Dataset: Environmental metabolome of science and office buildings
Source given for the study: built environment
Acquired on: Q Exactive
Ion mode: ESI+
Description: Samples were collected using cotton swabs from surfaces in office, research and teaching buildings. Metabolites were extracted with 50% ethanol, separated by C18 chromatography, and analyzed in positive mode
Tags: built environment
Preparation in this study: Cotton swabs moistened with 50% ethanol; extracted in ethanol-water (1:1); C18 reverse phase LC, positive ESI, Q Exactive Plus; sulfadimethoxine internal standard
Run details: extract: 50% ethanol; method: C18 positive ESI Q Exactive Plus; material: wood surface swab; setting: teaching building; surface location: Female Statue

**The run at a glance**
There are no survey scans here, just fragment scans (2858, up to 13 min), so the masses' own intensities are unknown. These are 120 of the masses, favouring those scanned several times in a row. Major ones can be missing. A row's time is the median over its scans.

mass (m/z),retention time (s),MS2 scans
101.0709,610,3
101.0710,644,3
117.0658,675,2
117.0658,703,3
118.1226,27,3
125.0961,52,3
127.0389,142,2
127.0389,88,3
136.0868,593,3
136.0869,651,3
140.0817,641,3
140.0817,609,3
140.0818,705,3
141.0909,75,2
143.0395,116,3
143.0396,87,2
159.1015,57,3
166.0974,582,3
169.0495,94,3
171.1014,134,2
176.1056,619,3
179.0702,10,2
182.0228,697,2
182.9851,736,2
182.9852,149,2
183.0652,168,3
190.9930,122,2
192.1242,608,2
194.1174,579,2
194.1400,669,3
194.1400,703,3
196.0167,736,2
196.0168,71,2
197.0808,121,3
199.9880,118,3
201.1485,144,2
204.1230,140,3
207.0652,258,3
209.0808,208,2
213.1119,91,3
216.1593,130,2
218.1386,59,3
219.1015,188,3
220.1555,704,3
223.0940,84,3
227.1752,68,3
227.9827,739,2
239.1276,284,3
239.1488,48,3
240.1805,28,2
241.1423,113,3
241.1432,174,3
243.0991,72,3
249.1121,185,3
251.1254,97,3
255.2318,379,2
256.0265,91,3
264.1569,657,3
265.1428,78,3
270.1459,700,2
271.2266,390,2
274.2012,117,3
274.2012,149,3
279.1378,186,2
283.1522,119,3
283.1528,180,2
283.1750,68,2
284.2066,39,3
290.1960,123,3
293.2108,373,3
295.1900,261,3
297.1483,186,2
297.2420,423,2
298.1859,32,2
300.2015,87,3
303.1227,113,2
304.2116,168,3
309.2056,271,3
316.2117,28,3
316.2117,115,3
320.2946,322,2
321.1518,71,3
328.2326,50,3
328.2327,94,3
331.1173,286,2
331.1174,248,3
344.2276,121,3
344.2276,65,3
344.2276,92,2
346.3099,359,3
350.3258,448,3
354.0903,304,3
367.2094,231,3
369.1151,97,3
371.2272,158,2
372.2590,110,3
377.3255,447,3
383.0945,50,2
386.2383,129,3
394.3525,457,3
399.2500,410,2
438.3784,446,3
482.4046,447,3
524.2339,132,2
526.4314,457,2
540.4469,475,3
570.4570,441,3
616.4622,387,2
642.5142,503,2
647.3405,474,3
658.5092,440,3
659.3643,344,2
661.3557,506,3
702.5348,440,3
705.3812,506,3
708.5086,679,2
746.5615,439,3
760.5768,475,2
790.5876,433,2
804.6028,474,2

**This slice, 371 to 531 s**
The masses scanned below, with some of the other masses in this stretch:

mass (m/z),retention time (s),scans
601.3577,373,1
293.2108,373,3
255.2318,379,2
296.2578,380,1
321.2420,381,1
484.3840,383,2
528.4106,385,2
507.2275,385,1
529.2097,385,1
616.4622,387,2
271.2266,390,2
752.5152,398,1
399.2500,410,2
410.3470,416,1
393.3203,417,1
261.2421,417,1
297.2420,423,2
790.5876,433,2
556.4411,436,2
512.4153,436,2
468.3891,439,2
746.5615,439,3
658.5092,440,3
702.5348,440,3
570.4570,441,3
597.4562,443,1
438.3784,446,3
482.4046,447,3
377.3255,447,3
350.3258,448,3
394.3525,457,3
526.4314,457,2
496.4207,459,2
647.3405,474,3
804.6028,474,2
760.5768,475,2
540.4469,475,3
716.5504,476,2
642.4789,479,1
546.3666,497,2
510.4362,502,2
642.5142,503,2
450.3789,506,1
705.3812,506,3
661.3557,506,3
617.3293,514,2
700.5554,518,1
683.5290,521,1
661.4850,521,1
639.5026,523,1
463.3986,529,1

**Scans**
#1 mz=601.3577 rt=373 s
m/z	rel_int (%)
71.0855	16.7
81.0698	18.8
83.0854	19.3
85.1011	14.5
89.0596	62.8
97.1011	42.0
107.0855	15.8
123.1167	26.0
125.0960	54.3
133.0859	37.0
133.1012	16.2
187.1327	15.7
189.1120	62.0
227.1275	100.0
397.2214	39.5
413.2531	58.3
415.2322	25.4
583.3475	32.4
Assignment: Ion formula probably C31H53O11+. This ion alone may not settle the call.
Peak assignments:
- 71.0855 C5H11+
- 81.0698 C6H9+
- 83.0854 C6H11+
- 85.1011 C6H13+
- 89.0596 C4H9O2+
- 97.1011 C7H13+
- 107.0855 C8H11+
- 123.1167 C9H15+
- 125.0960 C8H13O+
- 133.0859 C6H13O3+
- 133.1012 C10H13+
- 187.1327 C10H19O3+
- 189.1120 C9H17O4+
- 227.1275 C12H19O4+
- 397.2214 C21H33O7+
- 413.2531 C22H37O7+
- 415.2322 C21H35O8+
- 583.3475 C31H51O10+

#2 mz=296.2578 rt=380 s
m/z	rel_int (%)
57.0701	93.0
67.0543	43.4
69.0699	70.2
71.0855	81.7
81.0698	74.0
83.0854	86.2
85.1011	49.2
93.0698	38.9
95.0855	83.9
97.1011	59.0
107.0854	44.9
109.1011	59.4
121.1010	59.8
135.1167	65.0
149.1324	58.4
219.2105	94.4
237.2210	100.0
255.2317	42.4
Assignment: Ion formula C18H34NO2+; adduct and structure open.
Peak assignments:
- 57.0701 C4H9+
- 67.0543 C5H7+
- 69.0699 C5H9+
- 71.0855 C5H11+
- 81.0698 C6H9+
- 83.0854 C6H11+
- 85.1011 C6H13+
- 93.0698 C7H9+
- 95.0855 C7H11+
- 97.1011 C7H13+
- 107.0854 C8H11+
- 109.1011 C8H13+
- 121.1010 C9H13+
- 135.1167 C10H15+
- 149.1324 C11H17+
- 219.2105 C16H27+
- 237.2210 C16H29O+
- 255.2317 C16H31O2+

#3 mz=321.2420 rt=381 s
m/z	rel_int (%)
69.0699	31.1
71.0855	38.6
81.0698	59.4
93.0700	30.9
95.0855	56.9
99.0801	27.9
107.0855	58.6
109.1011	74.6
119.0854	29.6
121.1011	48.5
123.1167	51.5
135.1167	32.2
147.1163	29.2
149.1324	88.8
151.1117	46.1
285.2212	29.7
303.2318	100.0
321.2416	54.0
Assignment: Likely formula C20H32O3 ([M+H]+, ion C20H33O3+).
Peak assignments:
- 69.0699 C5H9+
- 71.0855 C5H11+
- 81.0698 C6H9+
- 93.0700 C7H9+
- 95.0855 C7H11+
- 99.0801 C6H11O+
- 107.0855 C8H11+
- 109.1011 C8H13+
- 119.0854 C9H11+
- 121.1011 C9H13+
- 123.1167 C9H15+
- 135.1167 C10H15+
- 147.1163 C11H15+
- 149.1324 C11H17+
- 151.1117 C10H15O+
- 285.2212 C20H29O+
- 303.2318 C20H31O2+
- 321.2416 precursor

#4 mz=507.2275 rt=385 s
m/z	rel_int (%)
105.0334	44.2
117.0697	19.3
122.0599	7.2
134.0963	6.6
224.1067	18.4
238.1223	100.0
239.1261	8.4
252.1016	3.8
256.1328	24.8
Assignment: [M+H]+ of Asperphenamate (C32H30N2O4); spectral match. O=C(NC(COC(=O)C(Cc1ccccc1)NC(=O)c1ccccc1)Cc1ccccc1)c1ccccc1 Isomers are not excluded. Belongs to Carboxylic acids and derivatives.
Peak assignments:
- 105.0334 C7H5O+ benzoyl
- 117.0697 C9H9+
- 122.0599 C7H8NO+ (piece *NC(=O)c1ccccc1)
- 134.0963 C9H12N+
- 224.1067 C15H14NO+ (piece *C(Cc1ccccc1)NC(=O)c1ccccc1)
- 238.1223 C16H16NO+ (piece *CC(Cc1ccccc1)NC(=O)c1ccccc1)
- 252.1016 C16H14NO2+
- 256.1328 C16H18NO2+

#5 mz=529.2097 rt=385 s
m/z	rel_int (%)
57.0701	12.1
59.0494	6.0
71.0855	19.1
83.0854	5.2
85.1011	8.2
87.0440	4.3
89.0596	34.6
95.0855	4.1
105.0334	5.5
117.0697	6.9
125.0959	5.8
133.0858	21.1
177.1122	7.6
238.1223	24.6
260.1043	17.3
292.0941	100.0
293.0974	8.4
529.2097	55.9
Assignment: Comes out with scan 4, and the two masses fit one molecule, C32H30N2O4, as [M+H]+ there and [M+Na]+ here. Tentatively Asperphenamate, O=C(NC(COC(=O)C(Cc1ccccc1)NC(=O)c1ccccc1)Cc1ccccc1)c1ccccc1 (C32H30N2O4, [M+Na]+). Class: Carboxylic acids and derivatives.
Chance of each structure for C32H30N2O4 [M+Na]+:
- Asperphenamate, O=C(NC(COC(=O)C(Cc1ccccc1)NC(=O)c1ccccc1)Cc1ccccc1)c1ccccc1, p=0.59
- other, p=0.41
Peak assignments:
- 57.0701 C4H9+
- 59.0494 C3H7O+
- 71.0855 C5H11+
- 83.0854 C6H11+
- 85.1011 C6H13+
- 87.0440 C4H7O2+
- 95.0855 C7H11+
- 105.0334 C7H5O+
- 117.0697 C9H9+
- 125.0959 C8H13O+
- 238.1223 C16H16NO+
- 260.1043 C16H15NNaO+
- 292.0941 C16H15NNaO3+
- 529.2097 precursor

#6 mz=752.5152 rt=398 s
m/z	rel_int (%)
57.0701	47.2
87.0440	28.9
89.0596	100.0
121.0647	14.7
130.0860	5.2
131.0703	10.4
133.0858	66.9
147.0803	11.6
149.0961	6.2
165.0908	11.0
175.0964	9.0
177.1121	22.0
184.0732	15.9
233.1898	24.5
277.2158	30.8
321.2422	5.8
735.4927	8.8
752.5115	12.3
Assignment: Likely formula C38H70O13 ([M+NH4]+, ion C38H74NO13+). Class: Benzene and substituted derivatives.
Chance of each structure for C38H70O13 [M+NH4]+:
- CC(C)(C)CC(C)(C)c1ccc(OCCOCCOCCOCCOCCOCCOCCOCCOCCOCCOCCOCCO)cc1, p=0.48
- CCCCCCCCc1ccc(OCCOCCOCCOCCOCCOCCOCCOCCOCCOCCOCCOCCO)cc1, p=0.09
- other, p=0.43
Peak assignments:
- 57.0701 C4H9+
- 87.0440 C4H7O2+
- 89.0596 C4H9O2+
- 121.0647 C8H9O+
- 131.0703 C6H11O3+
- 133.0858 C6H13O3+
- 147.0803 C10H11O+
- 149.0961 C10H13O+
- 165.0908 C10H13O2+
- 175.0964 C8H15O4+
- 177.1121 C8H17O4+
- 233.1898 C16H25O+
- 277.2158 C18H29O2+
- 321.2422 C20H33O3+
- 752.5115 precursor

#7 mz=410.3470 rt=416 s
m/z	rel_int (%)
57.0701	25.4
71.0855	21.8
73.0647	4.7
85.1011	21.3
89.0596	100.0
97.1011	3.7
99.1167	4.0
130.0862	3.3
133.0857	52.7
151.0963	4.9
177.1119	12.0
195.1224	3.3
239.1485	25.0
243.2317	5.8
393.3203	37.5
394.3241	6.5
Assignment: Tentatively 2-[2-[2-[2-(2-undecoxyethoxy)ethoxy]ethoxy]ethoxy]ethanol, CCCCCCCCCCCOCCOCCOCCOCCOCCO or a related isomer (C21H44O6, [M+NH4]+). Class: Organooxygen compounds.
Peak assignments:
- 57.0701 C4H9+
- 71.0855 C5H11+
- 73.0647 C4H9O+
- 85.1011 C6H13+
- 151.0963 C6H15O4+
- 239.1485 C10H23O6+
- 393.3203 C21H45O6+

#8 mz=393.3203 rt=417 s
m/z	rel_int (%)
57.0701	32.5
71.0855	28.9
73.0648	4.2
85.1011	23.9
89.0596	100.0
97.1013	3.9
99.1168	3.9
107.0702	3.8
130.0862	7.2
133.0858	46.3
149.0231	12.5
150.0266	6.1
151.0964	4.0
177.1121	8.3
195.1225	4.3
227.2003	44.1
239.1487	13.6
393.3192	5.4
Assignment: Appears at about the same time as scan 7, and together they fit one molecule, C21H44O6, as [M+NH4]+ there and [M+H]+ here. That would make the ion C21H45O6+.
Peak assignments:
- 57.0701 C4H9+
- 71.0855 C5H11+
- 73.0648 C4H9O+
- 85.1011 C6H13+
- 97.1013 C7H13+
- 99.1168 C7H15+
- 151.0964 C6H15O4+
- 195.1225 C8H19O5+
- 239.1487 C10H23O6+
- 393.3192 precursor

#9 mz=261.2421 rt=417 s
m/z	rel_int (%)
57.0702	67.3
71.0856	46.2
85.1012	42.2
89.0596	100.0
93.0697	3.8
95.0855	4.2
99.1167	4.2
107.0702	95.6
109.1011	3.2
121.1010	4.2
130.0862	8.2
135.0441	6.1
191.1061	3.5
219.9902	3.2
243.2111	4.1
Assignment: Likely formula C15H32O3 ([M+H]+, ion C15H33O3+).
Chance of each structure for C15H32O3 [M+H]+:
- 2-(2-undecoxyethoxy)ethanol, CCCCCCCCCCCOCCOCCO, p=0.43
- other, p=0.57
Peak assignments:
- 57.0702 C4H9+
- 71.0856 C5H11+
- 85.1012 C6H13+
- 95.0855 C7H11+
- 99.1167 C7H15+
- 107.0702 C4H11O3+
- 121.1010 C9H13+

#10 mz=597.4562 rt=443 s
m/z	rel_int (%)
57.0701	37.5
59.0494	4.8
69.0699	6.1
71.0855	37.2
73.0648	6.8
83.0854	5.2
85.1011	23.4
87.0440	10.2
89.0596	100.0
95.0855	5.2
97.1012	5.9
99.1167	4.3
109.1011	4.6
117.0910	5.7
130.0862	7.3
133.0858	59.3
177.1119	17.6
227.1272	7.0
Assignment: Ion formula probably C31H65O10+. Class: Organooxygen compounds.
Peak assignments:
- 57.0701 C4H9+
- 59.0494 C3H7O+
- 69.0699 C5H9+
- 71.0855 C5H11+
- 73.0648 C4H9O+
- 83.0854 C6H11+
- 85.1011 C6H13+
- 87.0440 C4H7O2+
- 89.0596 C4H9O2+
- 95.0855 C7H11+
- 97.1012 C7H13+
- 99.1167 C7H15+
- 109.1011 C8H13+
- 117.0910 C6H13O2+
- 133.0858 C6H13O3+
- 177.1119 C8H17O4+
- 227.1272 C12H19O4+

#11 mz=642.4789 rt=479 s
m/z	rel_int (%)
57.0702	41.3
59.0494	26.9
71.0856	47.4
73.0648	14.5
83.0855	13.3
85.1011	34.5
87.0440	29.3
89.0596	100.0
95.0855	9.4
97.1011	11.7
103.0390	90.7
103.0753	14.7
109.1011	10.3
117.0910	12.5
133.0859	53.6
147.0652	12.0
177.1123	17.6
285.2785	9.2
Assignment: Ion formula C32H68NO11+; adduct and structure open. Class: Carboxylic acids and derivatives.
Peak assignments:
- 57.0702 C4H9+
- 59.0494 C3H7O+
- 71.0856 C5H11+
- 73.0648 C4H9O+
- 83.0855 C6H11+
- 85.1011 C6H13+
- 87.0440 C4H7O2+
- 89.0596 C4H9O2+
- 95.0855 C7H11+
- 97.1011 C7H13+
- 103.0390 C4H7O3+
- 103.0753 C5H11O2+
- 109.1011 C8H13+
- 117.0910 C6H13O2+
- 133.0859 C6H13O3+
- 147.0652 C6H11O4+
- 177.1123 C8H17O4+
- 285.2785 C18H37O2+

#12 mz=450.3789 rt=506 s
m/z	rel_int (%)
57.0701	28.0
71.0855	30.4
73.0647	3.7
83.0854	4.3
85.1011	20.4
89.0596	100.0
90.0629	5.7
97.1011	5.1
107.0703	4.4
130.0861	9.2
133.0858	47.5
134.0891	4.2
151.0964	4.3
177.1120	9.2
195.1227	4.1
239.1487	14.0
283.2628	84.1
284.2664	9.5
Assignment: Likely formula C24H48O6 ([M+NH4]+, ion C24H52NO6+).
Chance of each structure for C24H48O6 [M+NH4]+:
- 2-[2-[2-(2-hydroxyethoxy)ethoxy]ethoxy]ethyl hexadecanoate, CCCCCCCCCCCCCCCC(=O)OCCOCCOCCOCCO, p=0.52
- CCCCCCCCCCCCC=COCCOCCOCCOCCOCCO (in silico), p=0.03
- other, p=0.45
Peak assignments:
- 57.0701 C4H9+
- 71.0855 C5H11+
- 83.0854 C6H11+
- 85.1011 C6H13+
- 97.1011 C7H13+
- 107.0703 C4H11O3+
- 151.0964 C6H15O4+
- 195.1227 C8H19O5+
- 239.1487 C10H23O6+

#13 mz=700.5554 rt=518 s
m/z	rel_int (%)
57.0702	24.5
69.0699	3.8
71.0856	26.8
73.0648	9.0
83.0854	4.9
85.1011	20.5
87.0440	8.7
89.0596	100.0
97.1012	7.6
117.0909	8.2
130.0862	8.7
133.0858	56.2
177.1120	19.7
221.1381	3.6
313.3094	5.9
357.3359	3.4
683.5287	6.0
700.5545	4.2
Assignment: Tentatively CCCCCCCCCCCCCCCCOCCOCCOCCOCCOCCOCCOCCOCCOCCOCCO or a related isomer (C36H74O11, [M+NH4]+).
Chance of each structure for C36H74O11 [M+NH4]+:
- CCCCCCCCCCCCCCCCOCCOCCOCCOCCOCCOCCOCCOCCOCCOCCO, p=0.40
- other, p=0.60
Peak assignments:
- 57.0702 C4H9+
- 71.0856 C5H11+
- 73.0648 C4H9O+
- 83.0854 C6H11+
- 85.1011 C6H13+
- 87.0440 C4H7O2+
- 89.0596 C4H9O2+
- 97.1012 C7H13+
- 117.0909 C6H13O2+
- 133.0858 C6H13O3+
- 177.1120 C8H17O4+
- 313.3094 C20H41O2+
- 683.5287 C36H75O11+
- 700.5545 precursor

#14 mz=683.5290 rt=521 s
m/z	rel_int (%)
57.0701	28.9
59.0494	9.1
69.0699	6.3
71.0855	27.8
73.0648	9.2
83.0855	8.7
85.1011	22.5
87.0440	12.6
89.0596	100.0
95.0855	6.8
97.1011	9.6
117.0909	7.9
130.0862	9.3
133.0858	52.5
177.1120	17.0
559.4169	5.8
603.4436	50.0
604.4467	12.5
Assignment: Comes out with scan 13, and the two masses fit one molecule, C36H74O11, as [M+NH4]+ there and [M+H]+ here. So this ion is probably C36H75O11+.
Chance of each structure for C36H74O11 [M+H]+:
- CCCCCCCCCCCCCCCCOCCOCCOCCOCCOCCOCCOCCOCCOCCOCCO, p=0.49
- CCCCCCCCCCCCCCOCC(C)OCC(C)OCCOCCOCCOCCOCCOCCOCCOCCO (in silico), p=0.03
- other, p=0.48
Peak assignments:
- 57.0701 C4H9+
- 59.0494 C3H7O+
- 69.0699 C5H9+
- 71.0855 C5H11+
- 73.0648 C4H9O+
- 83.0855 C6H11+
- 85.1011 C6H13+
- 87.0440 C4H7O2+
- 89.0596 C4H9O2+
- 95.0855 C7H11+
- 97.1011 C7H13+
- 117.0909 C6H13O2+
- 133.0858 C6H13O3+
- 177.1120 C8H17O4+

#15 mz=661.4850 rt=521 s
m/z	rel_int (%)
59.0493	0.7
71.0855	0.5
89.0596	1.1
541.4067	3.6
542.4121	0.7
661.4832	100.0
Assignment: Likely formula C34H70O10 ([M+Na]+, ion C34H70NaO10+). Class: Organooxygen compounds. This ion alone may not settle the call.
Peak assignments:
- 59.0493 C3H7O+
- 71.0855 C5H11+
- 541.4067 C29H58NaO7+
- 661.4832 precursor

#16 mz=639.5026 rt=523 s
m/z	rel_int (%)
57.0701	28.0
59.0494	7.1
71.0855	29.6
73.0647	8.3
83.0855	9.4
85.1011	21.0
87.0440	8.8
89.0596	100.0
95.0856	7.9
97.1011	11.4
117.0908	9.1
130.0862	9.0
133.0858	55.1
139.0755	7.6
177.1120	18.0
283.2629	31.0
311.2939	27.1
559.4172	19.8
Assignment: Comes out with scan 15, and the two masses fit one molecule, C34H70O10, as [M+Na]+ there and [M+H]+ here. That would make the ion C34H71O10+.
Chance of each structure for C34H70O10 [M+H]+:
- CCCCCCCCCCCCCCCCOCCOCCOCCOCCOCCOCCOCCOCCOCCO, p=0.53
- other, p=0.47
Peak assignments:
- 57.0701 C4H9+
- 59.0494 C3H7O+
- 71.0855 C5H11+
- 73.0647 C4H9O+
- 83.0855 C6H11+
- 85.1011 C6H13+
- 87.0440 C4H7O2+
- 95.0856 C7H11+
- 97.1011 C7H13+
- 117.0908 C6H13O2+
- 139.0755 C8H11O2+
- 283.2629 C18H35O2+
- 311.2939 C20H39O2+

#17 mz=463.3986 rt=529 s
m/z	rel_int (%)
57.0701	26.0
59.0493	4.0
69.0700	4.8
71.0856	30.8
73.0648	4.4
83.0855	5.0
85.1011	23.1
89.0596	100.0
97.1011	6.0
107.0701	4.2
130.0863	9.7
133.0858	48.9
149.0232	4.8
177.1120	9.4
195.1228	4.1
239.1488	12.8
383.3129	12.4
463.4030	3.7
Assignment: Likely formula C26H54O6 ([M+H]+, ion C26H55O6+). Class: Organooxygen compounds.
Chance of each structure for C26H54O6 [M+H]+:
- 2-[2-[2-[2-(2-hexadecoxyethoxy)ethoxy]ethoxy]ethoxy]ethanol, CCCCCCCCCCCCCCCCOCCOCCOCCOCCOCCO, p=0.49
- other, p=0.51
Peak assignments:
- 57.0701 C4H9+
- 59.0493 C3H7O+
- 69.0700 C5H9+
- 71.0856 C5H11+
- 73.0648 C4H9O+
- 83.0855 C6H11+
- 85.1011 C6H13+
- 97.1011 C7H13+
- 107.0701 C4H11O3+
- 195.1228 C8H19O5+
- 239.1488 C10H23O6+
- 463.4030 precursor

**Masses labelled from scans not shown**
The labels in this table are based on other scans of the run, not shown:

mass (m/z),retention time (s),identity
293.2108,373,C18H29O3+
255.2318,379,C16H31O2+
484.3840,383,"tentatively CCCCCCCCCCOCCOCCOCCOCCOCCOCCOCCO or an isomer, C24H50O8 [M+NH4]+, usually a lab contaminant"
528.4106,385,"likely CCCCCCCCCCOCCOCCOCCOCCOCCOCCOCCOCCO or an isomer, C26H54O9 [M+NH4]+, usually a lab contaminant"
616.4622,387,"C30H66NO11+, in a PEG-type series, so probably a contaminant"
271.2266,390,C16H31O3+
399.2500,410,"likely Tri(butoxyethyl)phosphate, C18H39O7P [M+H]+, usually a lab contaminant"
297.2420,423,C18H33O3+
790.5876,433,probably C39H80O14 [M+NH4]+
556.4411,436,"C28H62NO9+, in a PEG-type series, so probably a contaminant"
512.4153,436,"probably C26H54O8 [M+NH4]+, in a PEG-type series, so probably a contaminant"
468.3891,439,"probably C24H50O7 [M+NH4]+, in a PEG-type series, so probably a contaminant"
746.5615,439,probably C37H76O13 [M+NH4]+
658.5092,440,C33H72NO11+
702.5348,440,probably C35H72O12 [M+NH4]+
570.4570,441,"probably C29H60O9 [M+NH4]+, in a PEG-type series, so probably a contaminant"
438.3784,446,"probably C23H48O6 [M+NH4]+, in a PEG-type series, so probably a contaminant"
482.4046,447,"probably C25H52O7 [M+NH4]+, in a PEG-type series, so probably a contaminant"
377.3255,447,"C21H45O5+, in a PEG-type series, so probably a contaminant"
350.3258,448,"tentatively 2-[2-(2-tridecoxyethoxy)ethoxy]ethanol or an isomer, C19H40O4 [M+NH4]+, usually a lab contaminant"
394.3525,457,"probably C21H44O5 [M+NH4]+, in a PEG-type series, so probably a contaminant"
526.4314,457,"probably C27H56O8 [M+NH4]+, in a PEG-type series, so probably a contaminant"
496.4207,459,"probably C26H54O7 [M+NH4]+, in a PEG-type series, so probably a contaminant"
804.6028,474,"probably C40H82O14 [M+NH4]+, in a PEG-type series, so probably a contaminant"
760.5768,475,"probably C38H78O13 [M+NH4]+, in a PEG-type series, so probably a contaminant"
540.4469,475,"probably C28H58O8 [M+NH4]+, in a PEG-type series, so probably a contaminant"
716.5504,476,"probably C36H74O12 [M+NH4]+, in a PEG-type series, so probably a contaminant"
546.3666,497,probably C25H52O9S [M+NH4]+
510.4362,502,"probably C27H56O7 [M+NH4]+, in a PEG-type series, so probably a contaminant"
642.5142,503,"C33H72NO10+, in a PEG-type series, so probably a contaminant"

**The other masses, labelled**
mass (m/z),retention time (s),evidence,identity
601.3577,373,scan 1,tentatively C31H53O11+
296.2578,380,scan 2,C18H34NO2+
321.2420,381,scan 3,probably C20H32O3 [M+H]+
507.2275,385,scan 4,"putatively Asperphenamate, C32H30N2O4 [M+H]+"
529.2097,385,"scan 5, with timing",probably [M+Na]+ of the molecule that gives 507.2275 (putatively Asperphenamate)
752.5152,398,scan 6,probably C38H70O13 [M+NH4]+
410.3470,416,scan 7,"tentatively 2-[2-[2-[2-(2-undecoxyethoxy)ethoxy]ethoxy]ethoxy]ethanol or an isomer, C21H44O6 [M+NH4]+, usually a lab contaminant"
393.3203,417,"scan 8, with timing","probably [M+H]+ of the molecule that gives 410.3470 (C21H44O6), usually a lab contaminant"
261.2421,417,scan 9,probably C15H32O3 [M+H]+
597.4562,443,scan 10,"tentatively C31H65O10+, in a PEG-type series, so probably a contaminant"
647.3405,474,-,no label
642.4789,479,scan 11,"C32H68NO11+, in a PEG-type series, so probably a contaminant"
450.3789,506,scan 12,probably C24H48O6 [M+NH4]+
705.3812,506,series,"probably an ethoxylated polymer, one of a series 44.026 Da apart in neutral mass"
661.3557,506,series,"probably an ethoxylated polymer, one of a series 44.026 Da apart in neutral mass"
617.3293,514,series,"probably an ethoxylated polymer, one of a series 44.026 Da apart in neutral mass"
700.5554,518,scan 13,"tentatively CCCCCCCCCCCCCCCCOCCOCCOCCOCCOCCOCCOCCOCCOCCOCCO or an isomer, C36H74O11 [M+NH4]+, usually a lab contaminant"
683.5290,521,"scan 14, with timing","probably [M+H]+ of the molecule that gives 700.5554 (C36H74O11), usually a lab contaminant"
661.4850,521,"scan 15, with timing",probably [M+Na]+ of the molecule that gives 639.5026 (C34H70O10)
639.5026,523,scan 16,probably C34H70O10 [M+H]+
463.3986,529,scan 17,probably C26H54O6 [M+H]+

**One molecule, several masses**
- At 385 s, 2 masses probably come from one molecule, putatively Asperphenamate (C32H30N2O4): 507.2275 [M+H]+ and 529.2097 [M+Na]+.
- At 416 s, 2 masses probably come from one molecule, tentatively 2-[2-[2-[2-(2-undecoxyethoxy)ethoxy]ethoxy]ethoxy]ethanol or an isomer (C21H44O6), usually a lab contaminant: 410.3470 [M+NH4]+ and 393.3203 [M+H]+.
- At 518 s, 2 masses probably come from one molecule, tentatively CCCCCCCCCCCCCCCCOCCOCCOCCOCCOCCOCCOCCOCCOCCOCCO or an isomer (C36H74O11), usually a lab contaminant: 700.5554 [M+NH4]+ and 683.5290 [M+H]+.
- At 523 s, 2 masses probably come from one molecule, C34H70O10: 639.5026 [M+H]+ and 661.4850 [M+Na]+.